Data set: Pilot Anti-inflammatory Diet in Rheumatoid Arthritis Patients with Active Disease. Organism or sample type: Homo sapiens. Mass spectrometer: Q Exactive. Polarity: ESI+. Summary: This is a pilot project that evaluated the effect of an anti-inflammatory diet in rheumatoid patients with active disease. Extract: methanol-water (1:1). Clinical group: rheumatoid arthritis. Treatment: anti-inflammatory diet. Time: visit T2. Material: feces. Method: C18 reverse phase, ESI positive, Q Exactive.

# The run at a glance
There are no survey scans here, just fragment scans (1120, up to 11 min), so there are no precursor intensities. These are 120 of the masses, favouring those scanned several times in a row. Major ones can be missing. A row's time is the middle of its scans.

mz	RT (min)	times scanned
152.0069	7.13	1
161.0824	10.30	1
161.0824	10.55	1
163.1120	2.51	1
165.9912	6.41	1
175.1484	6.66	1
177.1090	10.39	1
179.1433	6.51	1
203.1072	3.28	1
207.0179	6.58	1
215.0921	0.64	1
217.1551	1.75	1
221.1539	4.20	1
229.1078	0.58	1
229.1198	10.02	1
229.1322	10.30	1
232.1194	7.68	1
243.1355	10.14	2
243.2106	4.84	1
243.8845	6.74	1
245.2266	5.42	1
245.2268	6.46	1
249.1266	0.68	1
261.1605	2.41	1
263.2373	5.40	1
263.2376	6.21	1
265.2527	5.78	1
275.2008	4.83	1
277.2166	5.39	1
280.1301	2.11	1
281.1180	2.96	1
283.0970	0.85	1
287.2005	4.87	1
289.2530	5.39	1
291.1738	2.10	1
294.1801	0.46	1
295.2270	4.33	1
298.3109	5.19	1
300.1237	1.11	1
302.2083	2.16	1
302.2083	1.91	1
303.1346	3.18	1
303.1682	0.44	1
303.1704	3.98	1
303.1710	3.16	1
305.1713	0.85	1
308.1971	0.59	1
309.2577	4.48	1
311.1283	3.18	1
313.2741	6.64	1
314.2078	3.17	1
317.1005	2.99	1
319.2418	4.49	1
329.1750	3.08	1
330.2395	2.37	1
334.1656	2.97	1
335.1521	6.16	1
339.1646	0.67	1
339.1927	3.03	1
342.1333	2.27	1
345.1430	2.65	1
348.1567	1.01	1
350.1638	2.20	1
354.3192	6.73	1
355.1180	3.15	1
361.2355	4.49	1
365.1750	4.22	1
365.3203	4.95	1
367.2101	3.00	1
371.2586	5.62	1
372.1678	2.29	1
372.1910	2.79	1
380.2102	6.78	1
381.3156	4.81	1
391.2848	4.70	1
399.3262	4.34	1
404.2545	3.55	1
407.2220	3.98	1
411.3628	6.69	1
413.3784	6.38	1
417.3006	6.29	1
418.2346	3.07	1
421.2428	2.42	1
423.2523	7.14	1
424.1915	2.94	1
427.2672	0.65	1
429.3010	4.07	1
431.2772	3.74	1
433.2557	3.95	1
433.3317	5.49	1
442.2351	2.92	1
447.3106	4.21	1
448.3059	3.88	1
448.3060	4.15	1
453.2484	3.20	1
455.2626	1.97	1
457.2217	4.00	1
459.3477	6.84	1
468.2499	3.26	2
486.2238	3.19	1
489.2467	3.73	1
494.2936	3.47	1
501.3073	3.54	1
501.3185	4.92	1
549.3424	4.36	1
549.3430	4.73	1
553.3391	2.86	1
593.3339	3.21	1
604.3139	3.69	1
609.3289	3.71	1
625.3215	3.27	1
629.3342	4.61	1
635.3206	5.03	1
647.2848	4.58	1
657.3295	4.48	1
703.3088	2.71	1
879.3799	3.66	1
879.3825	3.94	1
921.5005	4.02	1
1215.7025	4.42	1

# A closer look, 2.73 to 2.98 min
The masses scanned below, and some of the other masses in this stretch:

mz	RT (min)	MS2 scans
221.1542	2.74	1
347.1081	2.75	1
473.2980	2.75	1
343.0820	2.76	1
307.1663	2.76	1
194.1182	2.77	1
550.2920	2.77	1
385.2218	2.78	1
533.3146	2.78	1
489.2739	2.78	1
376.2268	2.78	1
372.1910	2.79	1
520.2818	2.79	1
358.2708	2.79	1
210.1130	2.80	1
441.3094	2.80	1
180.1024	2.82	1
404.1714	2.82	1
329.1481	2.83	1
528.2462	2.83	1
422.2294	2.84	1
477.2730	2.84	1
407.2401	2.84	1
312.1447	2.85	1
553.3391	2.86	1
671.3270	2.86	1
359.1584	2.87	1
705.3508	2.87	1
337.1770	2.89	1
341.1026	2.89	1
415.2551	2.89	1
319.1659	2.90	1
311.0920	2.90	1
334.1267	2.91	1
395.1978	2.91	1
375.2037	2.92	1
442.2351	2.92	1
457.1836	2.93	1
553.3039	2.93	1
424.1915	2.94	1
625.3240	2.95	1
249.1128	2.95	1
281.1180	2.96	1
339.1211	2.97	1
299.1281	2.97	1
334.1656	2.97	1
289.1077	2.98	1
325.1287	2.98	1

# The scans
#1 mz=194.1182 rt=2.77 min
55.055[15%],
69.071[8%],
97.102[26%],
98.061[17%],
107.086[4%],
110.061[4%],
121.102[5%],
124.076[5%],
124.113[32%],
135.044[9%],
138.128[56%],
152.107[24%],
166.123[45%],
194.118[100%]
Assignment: Composition C11H16NO2+; not identified further.
Peak formulas, by exact mass: 55.055 C4H7+ | 69.071 C5H9+ | 97.102 C7H13+ loss of C4H3NO2 | 98.061 C5H8NO+ loss of C6H8O | 107.086 C8H11+ loss of C3H5NO2 | 110.061 C6H8NO+ loss of C5H8O | 121.102 C9H13+ loss of C2H3NO2 | 124.076 C7H10NO+ loss of C4H6O | 124.113 C8H14N+ loss of C3H2O2 | 135.044 C8H7O2+ loss of C3H9N | 138.128 C9H16N+ loss of C2O2 | 152.107 C9H14NO+ loss of C2H2O | 166.123 C10H16NO+ loss of CO | 194.118 C11H16NO2+ precursor

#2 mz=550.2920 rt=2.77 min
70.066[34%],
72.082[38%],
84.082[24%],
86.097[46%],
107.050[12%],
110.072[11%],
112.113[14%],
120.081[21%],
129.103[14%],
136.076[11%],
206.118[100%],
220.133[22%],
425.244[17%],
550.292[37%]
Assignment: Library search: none. Formula candidates: C31H40N3O6+ 0.25. Low-mass fragments fit 129.103 C6H13N2O+, 120.081 C8H10N+, 112.113 C7H14N+, 110.072 C5H8N3+, 107.050 C7H7O+, 86.097 C5H12N+, 84.082 C5H10N+, 72.082 C4H10N+, 70.066 C4H8N+. Commonly read as 120.081 (phenylalanine immonium), 86.097 (leucine or isoleucine immonium), 84.082 (lysine or pipecolate immonium), though other structures fit.

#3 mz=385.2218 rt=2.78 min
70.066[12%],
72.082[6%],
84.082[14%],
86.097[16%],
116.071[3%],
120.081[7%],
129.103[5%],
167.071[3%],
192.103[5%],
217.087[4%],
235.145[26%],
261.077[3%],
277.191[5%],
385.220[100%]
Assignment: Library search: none. No confident formula. Low-mass fragments fit 167.071 C9H11O3+, 129.103 C6H13N2O+, 120.081 C8H10N+, 116.071 C5H10NO2+, 86.097 C5H12N+, 84.082 C5H10N+, 70.066 C4H8N+. Commonly read as 120.081 (phenylalanine immonium), 86.097 (leucine or isoleucine immonium), 84.082 (lysine or pipecolate immonium), though other structures fit.

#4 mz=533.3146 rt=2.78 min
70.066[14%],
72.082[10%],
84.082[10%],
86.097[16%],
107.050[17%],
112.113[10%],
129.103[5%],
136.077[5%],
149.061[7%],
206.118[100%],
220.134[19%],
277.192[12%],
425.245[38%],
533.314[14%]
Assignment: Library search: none. No confident formula. Low-mass fragments fit 129.103 C6H13N2O+, 112.113 C7H14N+, 107.050 C7H7O+, 86.097 C5H12N+, 84.082 C5H10N+, 70.066 C4H8N+. Commonly read as 86.097 (leucine or isoleucine immonium), though other structures fit.

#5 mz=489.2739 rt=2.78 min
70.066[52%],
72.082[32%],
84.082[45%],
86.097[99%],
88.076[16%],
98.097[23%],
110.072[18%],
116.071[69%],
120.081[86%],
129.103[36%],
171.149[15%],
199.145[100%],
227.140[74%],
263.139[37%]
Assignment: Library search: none. No confident formula. Low-mass fragments fit 129.103 C6H13N2O+, 120.081 C8H10N+, 116.071 C5H10NO2+, 110.072 C5H8N3+, 98.097 C6H12N+, 88.076 C4H10NO+, 86.097 C5H12N+, 84.082 C5H10N+, 72.082 C4H10N+. Commonly read as 120.081 (phenylalanine immonium), 110.072 (histidine immonium), 86.097 (leucine or isoleucine immonium), though other structures fit.

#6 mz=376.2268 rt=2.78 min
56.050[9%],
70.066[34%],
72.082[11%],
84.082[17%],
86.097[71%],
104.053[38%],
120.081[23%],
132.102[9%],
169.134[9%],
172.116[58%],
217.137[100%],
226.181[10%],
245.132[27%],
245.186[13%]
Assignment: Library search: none. Formula candidates: C17H34N3O4S+ 0.50. If right, neutral C17H33N3O4S, [M+H]+. If C17H34N3O4S+: assigned ions: 245.186 C12H25N2O3+, 245.132 C11H21N2O2S+, 226.181 C13H24NO2+, 217.137 C10H21N2OS+, 172.116 C9H18NS+, 169.134 C9H17N2O+, 132.102 C6H14NO2+, 120.081 C8H10N+, 104.053 C4H10NS+, 86.097 C5H12N+, 84.082 C5H10N+, 72.082 C4H10N+, 70.066 C4H8N+, 56.050 C3H6N+.

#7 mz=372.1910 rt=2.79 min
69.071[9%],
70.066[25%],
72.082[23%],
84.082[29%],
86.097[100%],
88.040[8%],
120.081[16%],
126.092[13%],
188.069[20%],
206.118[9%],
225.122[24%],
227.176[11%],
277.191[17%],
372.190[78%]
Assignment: Tentative composition C18H27N3NaO4+. Another ion of the same compound would help confirm this.
Peak formulas, by exact mass: 69.071 C5H9+ | 70.066 C4H8N+ | 72.082 C4H10N+ | 84.082 C5H10N+ | 86.097 C5H12N+ | 88.040 C3H6NO2+ | 120.081 C8H10N+ | 126.092 C7H12NO+ | 188.069 C9H11NNaO2+ | 206.118 C12H16NO2+ | 225.122 C9H18N2NaO3+ | 227.176 C12H23N2O2+ | 277.191 C16H25N2O2+ loss of C2H2NNaO2 | 372.190 C18H27N3NaO4+ precursor

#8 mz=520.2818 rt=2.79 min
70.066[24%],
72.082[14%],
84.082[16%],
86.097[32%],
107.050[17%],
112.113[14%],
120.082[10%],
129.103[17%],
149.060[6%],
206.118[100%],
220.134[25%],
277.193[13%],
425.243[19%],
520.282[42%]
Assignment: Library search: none. Formula candidates: C30H38N3O5+ 0.20. Low-mass fragments fit 129.103 C6H13N2O+, 120.082 C8H10N+, 112.113 C7H14N+, 107.050 C7H7O+, 86.097 C5H12N+, 84.082 C5H10N+, 72.082 C4H10N+, 70.066 C4H8N+. Commonly read as 86.097 (leucine or isoleucine immonium), 84.082 (lysine or pipecolate immonium), 70.066 (proline immonium), though other structures fit.

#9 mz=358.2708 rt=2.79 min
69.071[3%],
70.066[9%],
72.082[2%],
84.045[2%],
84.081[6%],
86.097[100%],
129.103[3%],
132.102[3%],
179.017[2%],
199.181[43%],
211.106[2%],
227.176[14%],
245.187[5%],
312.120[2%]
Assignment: Ion C18H36N3O4+, likely [M+H]+ of C18H35N3O4; structure open.
Peak formulas, by exact mass: 70.066 C4H8N+ | 84.081 C5H10N+ | 86.097 C5H12N+ | 199.181 C11H23N2O+ | 227.176 C12H23N2O2+ | 245.187 C12H25N2O3+
Structure candidates for C18H35N3O4 [M+H]+, most likely first: Leu-leu-leu, CC(C)CC(N)C(=O)NC(CC(C)C)C(=O)NC(CC(C)C)C(=O)O: 0.15 | Ile-Ile-Ile, CCC(C)C(N)C(=O)NC(C(=O)NC(C(=O)O)C(C)CC)C(C)CC: 0.04 | other: 0.81

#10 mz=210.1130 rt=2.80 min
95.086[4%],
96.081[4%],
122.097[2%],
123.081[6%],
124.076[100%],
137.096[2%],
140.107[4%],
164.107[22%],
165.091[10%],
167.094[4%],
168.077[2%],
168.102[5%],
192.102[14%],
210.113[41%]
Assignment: Ion C11H16NO3+, likely [M+H]+ of C11H15NO3; structure open.
Peak formulas, by exact mass: 95.086 C7H11+ | 123.081 C8H11O+ loss of C3H5NO2 | 124.076 C7H10NO+ loss of C4H6O2 | 140.107 C8H14NO+ loss of C3H2O2 | 164.107 C10H14NO+ loss of CH2O2 | 165.091 C10H13O2+ loss of CH3NO | 168.102 C9H14NO2+ loss of C2H2O | 192.102 C11H14NO2+ loss of H2O | 210.113 C11H16NO3+ precursor

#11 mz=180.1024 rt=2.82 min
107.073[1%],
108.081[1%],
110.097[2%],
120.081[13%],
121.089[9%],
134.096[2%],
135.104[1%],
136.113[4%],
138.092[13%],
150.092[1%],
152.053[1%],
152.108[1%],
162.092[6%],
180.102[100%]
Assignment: Composition C10H14NO2+; not identified further.
Peak formulas, by exact mass: 108.081 C7H10N+ loss of C3H4O2 | 110.097 C7H12N+ loss of C3H2O2 | 120.081 C8H10N+ loss of C2H4O2 | 121.089 C8H11N+• | 134.096 C9H12N+ loss of CH2O2 | 136.113 C9H14N+ loss of CO2 | 138.092 C8H12NO+ loss of C2H2O | 150.092 C9H12NO+ loss of CH2O | 152.108 C9H14NO+ loss of CO | 162.092 C10H12NO+ loss of H2O | 180.102 C10H14NO2+ precursor

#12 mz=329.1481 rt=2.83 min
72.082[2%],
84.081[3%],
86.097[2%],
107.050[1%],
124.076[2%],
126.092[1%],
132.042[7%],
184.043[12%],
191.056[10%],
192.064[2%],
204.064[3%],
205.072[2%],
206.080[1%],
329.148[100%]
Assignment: Tentative composition C16H22N2NaO4+. Another ion of the same compound would help confirm this.
Peak formulas, by exact mass: 72.082 C4H10N+ | 84.081 C5H10N+ | 86.097 C5H12N+ | 107.050 C7H7O+ | 124.076 C7H10NO+ | 126.092 C7H12NO+ | 132.042 C6H7NNaO+ | 191.056 C8H10NNaO3+• | 192.064 C8H11NNaO3+ | 204.064 C9H11NNaO3+ | 205.072 C9H12NNaO3+• | 206.080 C9H13NNaO3+ | 329.148 C16H22N2NaO4+ precursor

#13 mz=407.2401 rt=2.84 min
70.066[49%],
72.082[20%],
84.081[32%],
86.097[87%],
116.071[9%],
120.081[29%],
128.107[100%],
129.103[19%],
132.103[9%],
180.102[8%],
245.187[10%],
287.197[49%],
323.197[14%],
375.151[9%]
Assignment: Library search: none. Formula candidates: C18H35N2O8+ 0.14. Low-mass fragments fit 132.103 C6H14NO2+, 129.103 C6H13N2O+, 128.107 C7H14NO+, 120.081 C8H10N+, 116.071 C5H10NO2+, 86.097 C5H12N+, 84.081 C5H10N+, 72.082 C4H10N+, 70.066 C4H8N+. Commonly read as 120.081 (phenylalanine immonium), 86.097 (leucine or isoleucine immonium), 84.081 (lysine or pipecolate immonium), though other structures fit.

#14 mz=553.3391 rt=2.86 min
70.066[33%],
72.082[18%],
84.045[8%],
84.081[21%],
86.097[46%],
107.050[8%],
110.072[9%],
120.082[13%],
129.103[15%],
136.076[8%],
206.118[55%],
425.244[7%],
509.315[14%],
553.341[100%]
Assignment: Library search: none. Formula candidates: C31H45N4O5+ 0.09. Low-mass fragments fit 136.076 C8H10NO+, 129.103 C6H13N2O+, 120.082 C8H10N+, 107.050 C7H7O+, 86.097 C5H12N+, 84.081 C5H10N+, 70.066 C4H8N+. Commonly read as 136.076 (tyrosine immonium), 120.082 (phenylalanine immonium), 86.097 (leucine or isoleucine immonium), though other structures fit.

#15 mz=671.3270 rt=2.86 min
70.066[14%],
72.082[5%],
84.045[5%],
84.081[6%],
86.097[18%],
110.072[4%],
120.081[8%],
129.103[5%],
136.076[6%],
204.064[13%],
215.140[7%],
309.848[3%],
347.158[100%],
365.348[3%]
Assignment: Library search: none. No confident formula. Low-mass fragments fit 136.076 C8H10NO+, 120.081 C8H10N+, 86.097 C5H12N+, 84.081 C5H10N+, 72.082 C4H10N+, 70.066 C4H8N+. Commonly read as 86.097 (leucine or isoleucine immonium), though other structures fit.

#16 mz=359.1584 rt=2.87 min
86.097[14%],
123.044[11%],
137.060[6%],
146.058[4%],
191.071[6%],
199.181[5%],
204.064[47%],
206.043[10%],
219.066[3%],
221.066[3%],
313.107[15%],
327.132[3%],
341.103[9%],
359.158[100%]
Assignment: Ion C17H24N2NaO5+, likely [M+Na]+ of C17H24N2O5; structure open. A better scan would help confirm this.
Peak formulas, by exact mass: 86.097 C5H12N+ | 123.044 C7H7O2+ | 137.060 C8H9O2+ | 146.058 C7H9NNaO+ | 191.071 C11H11O3+ | 204.064 C9H11NNaO3+ | 206.043 C8H9NNaO4+ | 219.066 C12H11O4+ | 327.132 C16H20N2NaO4+ loss of CH4O | 359.158 C17H24N2NaO5+ precursor

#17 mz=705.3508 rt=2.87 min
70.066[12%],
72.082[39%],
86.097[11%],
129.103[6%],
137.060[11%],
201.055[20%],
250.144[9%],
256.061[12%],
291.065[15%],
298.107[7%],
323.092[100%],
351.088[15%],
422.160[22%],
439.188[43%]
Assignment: Tentative composition C38H49N4O9+.
Peak formulas, by exact mass: 70.066 C4H8N+ | 72.082 C4H10N+ | 86.097 C5H12N+ | 129.103 C6H13N2O+ | 137.060 C8H9O2+ | 201.055 C12H9O3+ | 250.144 C14H20NO3+ | 256.061 C14H10NO4+ | 291.065 C16H9N3O3+• | 323.092 C19H15O5+ | 439.188 C24H27N2O6+

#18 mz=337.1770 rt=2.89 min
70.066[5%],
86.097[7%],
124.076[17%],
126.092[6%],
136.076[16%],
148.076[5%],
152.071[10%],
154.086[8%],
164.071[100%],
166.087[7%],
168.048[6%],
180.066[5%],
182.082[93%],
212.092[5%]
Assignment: Elutes with scan 16, and the two masses fit one molecule, C17H24N2O5, as [M+Na]+ there and [M+H]+ here. The ion is then C17H25N2O5+.
Peak formulas, by exact mass: 70.066 C4H8N+ | 86.097 C5H12N+ | 124.076 C7H10NO+ | 126.092 C7H12NO+ | 136.076 C8H10NO+ | 148.076 C9H10NO+ | 152.071 C8H10NO2+ | 154.086 C8H12NO2+ | 164.071 C9H10NO2+ | 166.087 C9H12NO2+ | 180.066 C9H10NO3+ | 182.082 C9H12NO3+ | 212.092 C10H14NO4+

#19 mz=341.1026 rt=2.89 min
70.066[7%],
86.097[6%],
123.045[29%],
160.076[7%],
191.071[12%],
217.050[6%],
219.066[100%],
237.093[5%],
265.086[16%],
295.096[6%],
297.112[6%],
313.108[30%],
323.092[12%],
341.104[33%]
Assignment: [M+H]+ of C19H16O6; a weak lead is Methylophiopogonone A, Cc1c(O)c(C)c2occ(Cc3ccc4c(c3)OCO4)c(=O)c2c1O or something close to it.
Peak formulas, by exact mass: 123.045 C7H7O2+ | 191.071 C11H11O3+ | 217.050 C12H9O4+ | 219.066 C12H11O4+ | 265.086 C17H13O3+ loss of C2H4O3 | 297.112 C18H17O4+ loss of CO2 | 313.108 C18H17O5+ loss of CO | 323.092 C19H15O5+ loss of H2O | 341.104 C19H17O6+ precursor
Structure candidates for C19H16O6 [M+H]+, most likely first: Methylophiopogonone A, Cc1c(O)c(C)c2occ(Cc3ccc4c(c3)OCO4)c(=O)c2c1O: 0.31 | other: 0.69

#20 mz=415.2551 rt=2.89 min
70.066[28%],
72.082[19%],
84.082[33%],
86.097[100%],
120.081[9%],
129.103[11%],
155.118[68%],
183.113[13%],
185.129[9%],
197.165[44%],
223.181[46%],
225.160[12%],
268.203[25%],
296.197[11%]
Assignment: Tentative composition C19H35N4O6+.
Peak formulas, by exact mass: 70.066 C4H8N+ | 72.082 C4H10N+ | 84.082 C5H10N+ | 86.097 C5H12N+ | 120.081 C8H10N+ | 129.103 C6H13N2O+ | 155.118 C8H15N2O+ | 183.113 C9H15N2O2+ | 185.129 C9H17N2O2+ | 197.165 C11H21N2O+ | 223.181 C13H23N2O+ | 225.160 C12H21N2O2+ | 268.203 C14H26N3O2+ | 296.197 C15H26N3O3+

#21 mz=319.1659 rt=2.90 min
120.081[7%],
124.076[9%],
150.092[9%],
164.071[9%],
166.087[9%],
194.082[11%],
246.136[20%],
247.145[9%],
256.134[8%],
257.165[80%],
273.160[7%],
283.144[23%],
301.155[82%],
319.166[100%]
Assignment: Ion C17H23N2O4+, likely [M+H]+ of C17H22N2O4; structure open.
Peak formulas, by exact mass: 120.081 C8H10N+ | 124.076 C7H10NO+ | 150.092 C9H12NO+ | 164.071 C9H10NO2+ | 166.087 C9H12NO2+ | 194.082 C10H12NO3+ | 246.136 C14H18N2O2+• | 247.145 C14H19N2O2+ loss of C3H4O2 | 256.134 C16H18NO2+ loss of CH5NO2 | 257.165 C16H21N2O+ loss of CH2O3 | 273.160 C16H21N2O2+ loss of CH2O2 | 283.144 C17H19N2O2+ loss of 2 H2O | 301.155 C17H21N2O3+ loss of H2O | 319.166 C17H23N2O4+ precursor

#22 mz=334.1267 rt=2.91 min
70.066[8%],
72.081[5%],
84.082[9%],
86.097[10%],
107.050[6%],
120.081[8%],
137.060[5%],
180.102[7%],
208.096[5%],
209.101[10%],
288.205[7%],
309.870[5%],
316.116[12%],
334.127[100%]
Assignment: Tentative composition C15H21NNaO6+.
Peak formulas, by exact mass: 70.066 C4H8N+ | 72.081 C4H10N+ | 84.082 C5H10N+ | 86.097 C5H12N+ | 107.050 C7H7O+ | 120.081 C8H10N+ | 137.060 C8H9O2+ | 180.102 C10H14NO2+ | 316.116 C15H19NNaO5+ loss of H2O | 334.127 C15H21NNaO6+ precursor

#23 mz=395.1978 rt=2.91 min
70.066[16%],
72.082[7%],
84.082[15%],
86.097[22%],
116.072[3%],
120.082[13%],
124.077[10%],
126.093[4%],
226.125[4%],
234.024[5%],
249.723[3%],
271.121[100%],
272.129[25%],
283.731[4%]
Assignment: Tentative composition C23H27N2O4+. A better scan would help confirm this.
Peak formulas, by exact mass: 70.066 C4H8N+ | 72.082 C4H10N+ | 84.082 C5H10N+ | 86.097 C5H12N+ | 120.082 C8H10N+ | 124.077 C7H10NO+ | 271.121 C16H17NO3+• | 272.129 C16H18NO3+

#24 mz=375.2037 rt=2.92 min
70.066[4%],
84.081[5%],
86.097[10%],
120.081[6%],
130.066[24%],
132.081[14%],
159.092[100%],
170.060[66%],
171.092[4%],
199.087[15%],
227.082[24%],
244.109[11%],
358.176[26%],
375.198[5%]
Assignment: [M+H]+ of C19H26N4O4; a weak lead is CC(C)CC(NC(=O)CNC(=O)C(N)Cc1c[nH]c2ccccc12)C(=O)O or something close to it.
Peak formulas, by exact mass: 70.066 C4H8N+ | 84.081 C5H10N+ | 86.097 C5H12N+ | 120.081 C8H10N+ | 130.066 C9H8N+ | 132.081 C9H10N+ | 159.092 C10H11N2+ | 170.060 C11H8NO+ | 171.092 C11H11N2+ | 199.087 C12H11N2O+ | 227.082 C13H11N2O2+ | 244.109 C13H14N3O2+ | 358.176 C19H24N3O4+ loss of NH3

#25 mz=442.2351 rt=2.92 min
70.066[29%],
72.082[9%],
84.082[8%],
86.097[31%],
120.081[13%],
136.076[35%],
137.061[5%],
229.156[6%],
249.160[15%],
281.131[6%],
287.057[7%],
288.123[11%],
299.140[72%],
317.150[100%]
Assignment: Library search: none. Formula candidates: C24H32N3O5+ 0.09. Low-mass fragments fit 136.076 C8H10NO+, 120.081 C8H10N+, 86.097 C5H12N+, 84.082 C5H10N+, 72.082 C4H10N+, 70.066 C4H8N+. Commonly read as 136.076 (tyrosine immonium), 86.097 (leucine or isoleucine immonium), 70.066 (proline immonium), though other structures fit.

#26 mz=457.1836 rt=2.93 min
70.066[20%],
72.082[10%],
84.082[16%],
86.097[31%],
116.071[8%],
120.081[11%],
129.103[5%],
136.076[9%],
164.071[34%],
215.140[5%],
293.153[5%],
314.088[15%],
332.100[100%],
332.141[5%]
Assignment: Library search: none. No confident formula. Low-mass fragments fit 136.076 C8H10NO+, 120.081 C8H10N+, 116.071 C5H10NO2+, 86.097 C5H12N+, 84.082 C5H10N+, 72.082 C4H10N+. Commonly read as 86.097 (leucine or isoleucine immonium), 84.082 (lysine or pipecolate immonium), though other structures fit.

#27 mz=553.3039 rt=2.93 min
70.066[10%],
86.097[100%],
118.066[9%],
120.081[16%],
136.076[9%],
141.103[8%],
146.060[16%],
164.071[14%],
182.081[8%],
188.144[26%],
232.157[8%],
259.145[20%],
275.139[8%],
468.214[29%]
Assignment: Ion C30H41N4O6+, likely [M+H]+ of C30H40N4O6; structure open.
Peak formulas, by exact mass: 70.066 C4H8N+ | 86.097 C5H12N+ | 118.066 C8H8N+ | 120.081 C8H10N+ | 136.076 C8H10NO+ | 141.103 C7H13N2O+ | 146.060 C9H8NO+ | 164.071 C9H10NO2+ | 182.081 C9H12NO3+ | 188.144 C13H18N+ | 259.145 C15H19N2O2+ | 275.139 C15H19N2O3+ | 468.214 C25H30N3O6+ loss of C5H11N

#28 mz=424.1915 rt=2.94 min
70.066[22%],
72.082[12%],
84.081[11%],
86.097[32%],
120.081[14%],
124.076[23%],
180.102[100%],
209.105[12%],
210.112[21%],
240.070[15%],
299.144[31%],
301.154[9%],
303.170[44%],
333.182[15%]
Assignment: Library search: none. No confident formula. Low-mass fragments fit 124.076 C7H10NO+, 120.081 C8H10N+, 86.097 C5H12N+, 84.081 C5H10N+, 72.082 C4H10N+. Commonly read as 86.097 (leucine or isoleucine immonium), though other structures fit.

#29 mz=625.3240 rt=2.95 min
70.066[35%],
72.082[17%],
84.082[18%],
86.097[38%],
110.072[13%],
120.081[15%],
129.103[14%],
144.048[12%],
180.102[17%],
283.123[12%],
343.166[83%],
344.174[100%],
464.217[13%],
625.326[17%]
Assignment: Tentative composition C33H45N4O8+. This spectrum alone may not be enough to confirm it.
Peak formulas, by exact mass: 70.066 C4H8N+ | 72.082 C4H10N+ | 84.082 C5H10N+ | 86.097 C5H12N+ | 110.072 C5H8N3+ | 120.081 C8H10N+ | 129.103 C6H13N2O+ | 180.102 C10H14NO2+ | 283.123 C20H15N2+ | 343.166 C19H23N2O4+ | 344.174 C19H24N2O4+• | 464.217 C23H32N2O8+• | 625.326 C33H45N4O8+ precursor

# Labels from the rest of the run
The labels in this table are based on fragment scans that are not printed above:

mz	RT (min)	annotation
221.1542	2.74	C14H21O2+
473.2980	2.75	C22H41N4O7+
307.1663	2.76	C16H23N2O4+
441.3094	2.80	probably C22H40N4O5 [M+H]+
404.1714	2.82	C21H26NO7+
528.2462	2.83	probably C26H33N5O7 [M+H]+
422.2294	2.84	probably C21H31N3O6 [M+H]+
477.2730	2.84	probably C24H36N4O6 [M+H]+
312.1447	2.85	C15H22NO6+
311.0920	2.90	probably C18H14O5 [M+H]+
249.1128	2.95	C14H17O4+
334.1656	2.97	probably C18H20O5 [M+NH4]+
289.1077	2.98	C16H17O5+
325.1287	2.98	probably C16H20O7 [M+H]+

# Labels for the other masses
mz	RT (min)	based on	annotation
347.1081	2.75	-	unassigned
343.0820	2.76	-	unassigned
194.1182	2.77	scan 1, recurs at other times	C11H16NO2+ (perhaps background, or a peak's tail)
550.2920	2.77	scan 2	unassigned
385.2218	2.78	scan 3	unassigned
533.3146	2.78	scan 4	unassigned
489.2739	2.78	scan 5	unassigned
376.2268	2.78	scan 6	unassigned
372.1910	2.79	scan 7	tentatively C18H27N3NaO4+
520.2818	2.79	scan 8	unassigned
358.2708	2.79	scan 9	probably C18H35N3O4 [M+H]+
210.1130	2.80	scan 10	probably C11H15NO3 [M+H]+
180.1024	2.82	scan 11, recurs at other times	C10H14NO2+ (perhaps background, or a peak's tail)
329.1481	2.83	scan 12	tentatively C16H22N2NaO4+
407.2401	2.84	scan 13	unassigned
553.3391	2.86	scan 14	unassigned
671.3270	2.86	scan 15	unassigned
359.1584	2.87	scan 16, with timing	probably [M+Na]+ of the molecule that gives 337.1770 (C17H24N2O5)
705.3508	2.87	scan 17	tentatively C38H49N4O9+
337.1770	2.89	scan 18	probably C17H24N2O5 [M+H]+
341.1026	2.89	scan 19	tentatively Methylophiopogonone A or an isomer, C19H16O6 [M+H]+
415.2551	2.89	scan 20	tentatively C19H35N4O6+
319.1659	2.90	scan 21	probably C17H22N2O4 [M+H]+
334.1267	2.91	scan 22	tentatively C15H21NNaO6+
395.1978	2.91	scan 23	tentatively C23H27N2O4+
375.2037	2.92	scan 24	tentatively CC(C)CC(NC(=O)CNC(=O)C(N)Cc1c[nH]c2ccccc12)C(=O)O or an isomer, C19H26N4O4 [M+H]+
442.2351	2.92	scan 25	unassigned
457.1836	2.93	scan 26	unassigned
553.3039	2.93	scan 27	probably C30H40N4O6 [M+H]+
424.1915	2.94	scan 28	unassigned
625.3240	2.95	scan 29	tentatively C33H45N4O8+
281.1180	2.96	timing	probably [M+H-2H2O]+ of the molecule that gives 334.1656 (C18H20O5)
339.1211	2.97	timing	probably [M+Na]+ of the molecule that gives 334.1656 (C18H20O5)
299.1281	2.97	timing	probably [M+H-H2O]+ of the molecule that gives 334.1656 (C18H20O5)

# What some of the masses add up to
- At 2.89 min, 2 masses probably come from one molecule, C17H24N2O5: 337.1770 [M+H]+ and 359.1584 [M+Na]+.
- At 2.97 min, 4 masses probably come from one molecule, C18H20O5: 334.1656 [M+NH4]+, 339.1211 [M+Na]+, 299.1281 [M+H-H2O]+ and 281.1180 [M+H-2H2O]+.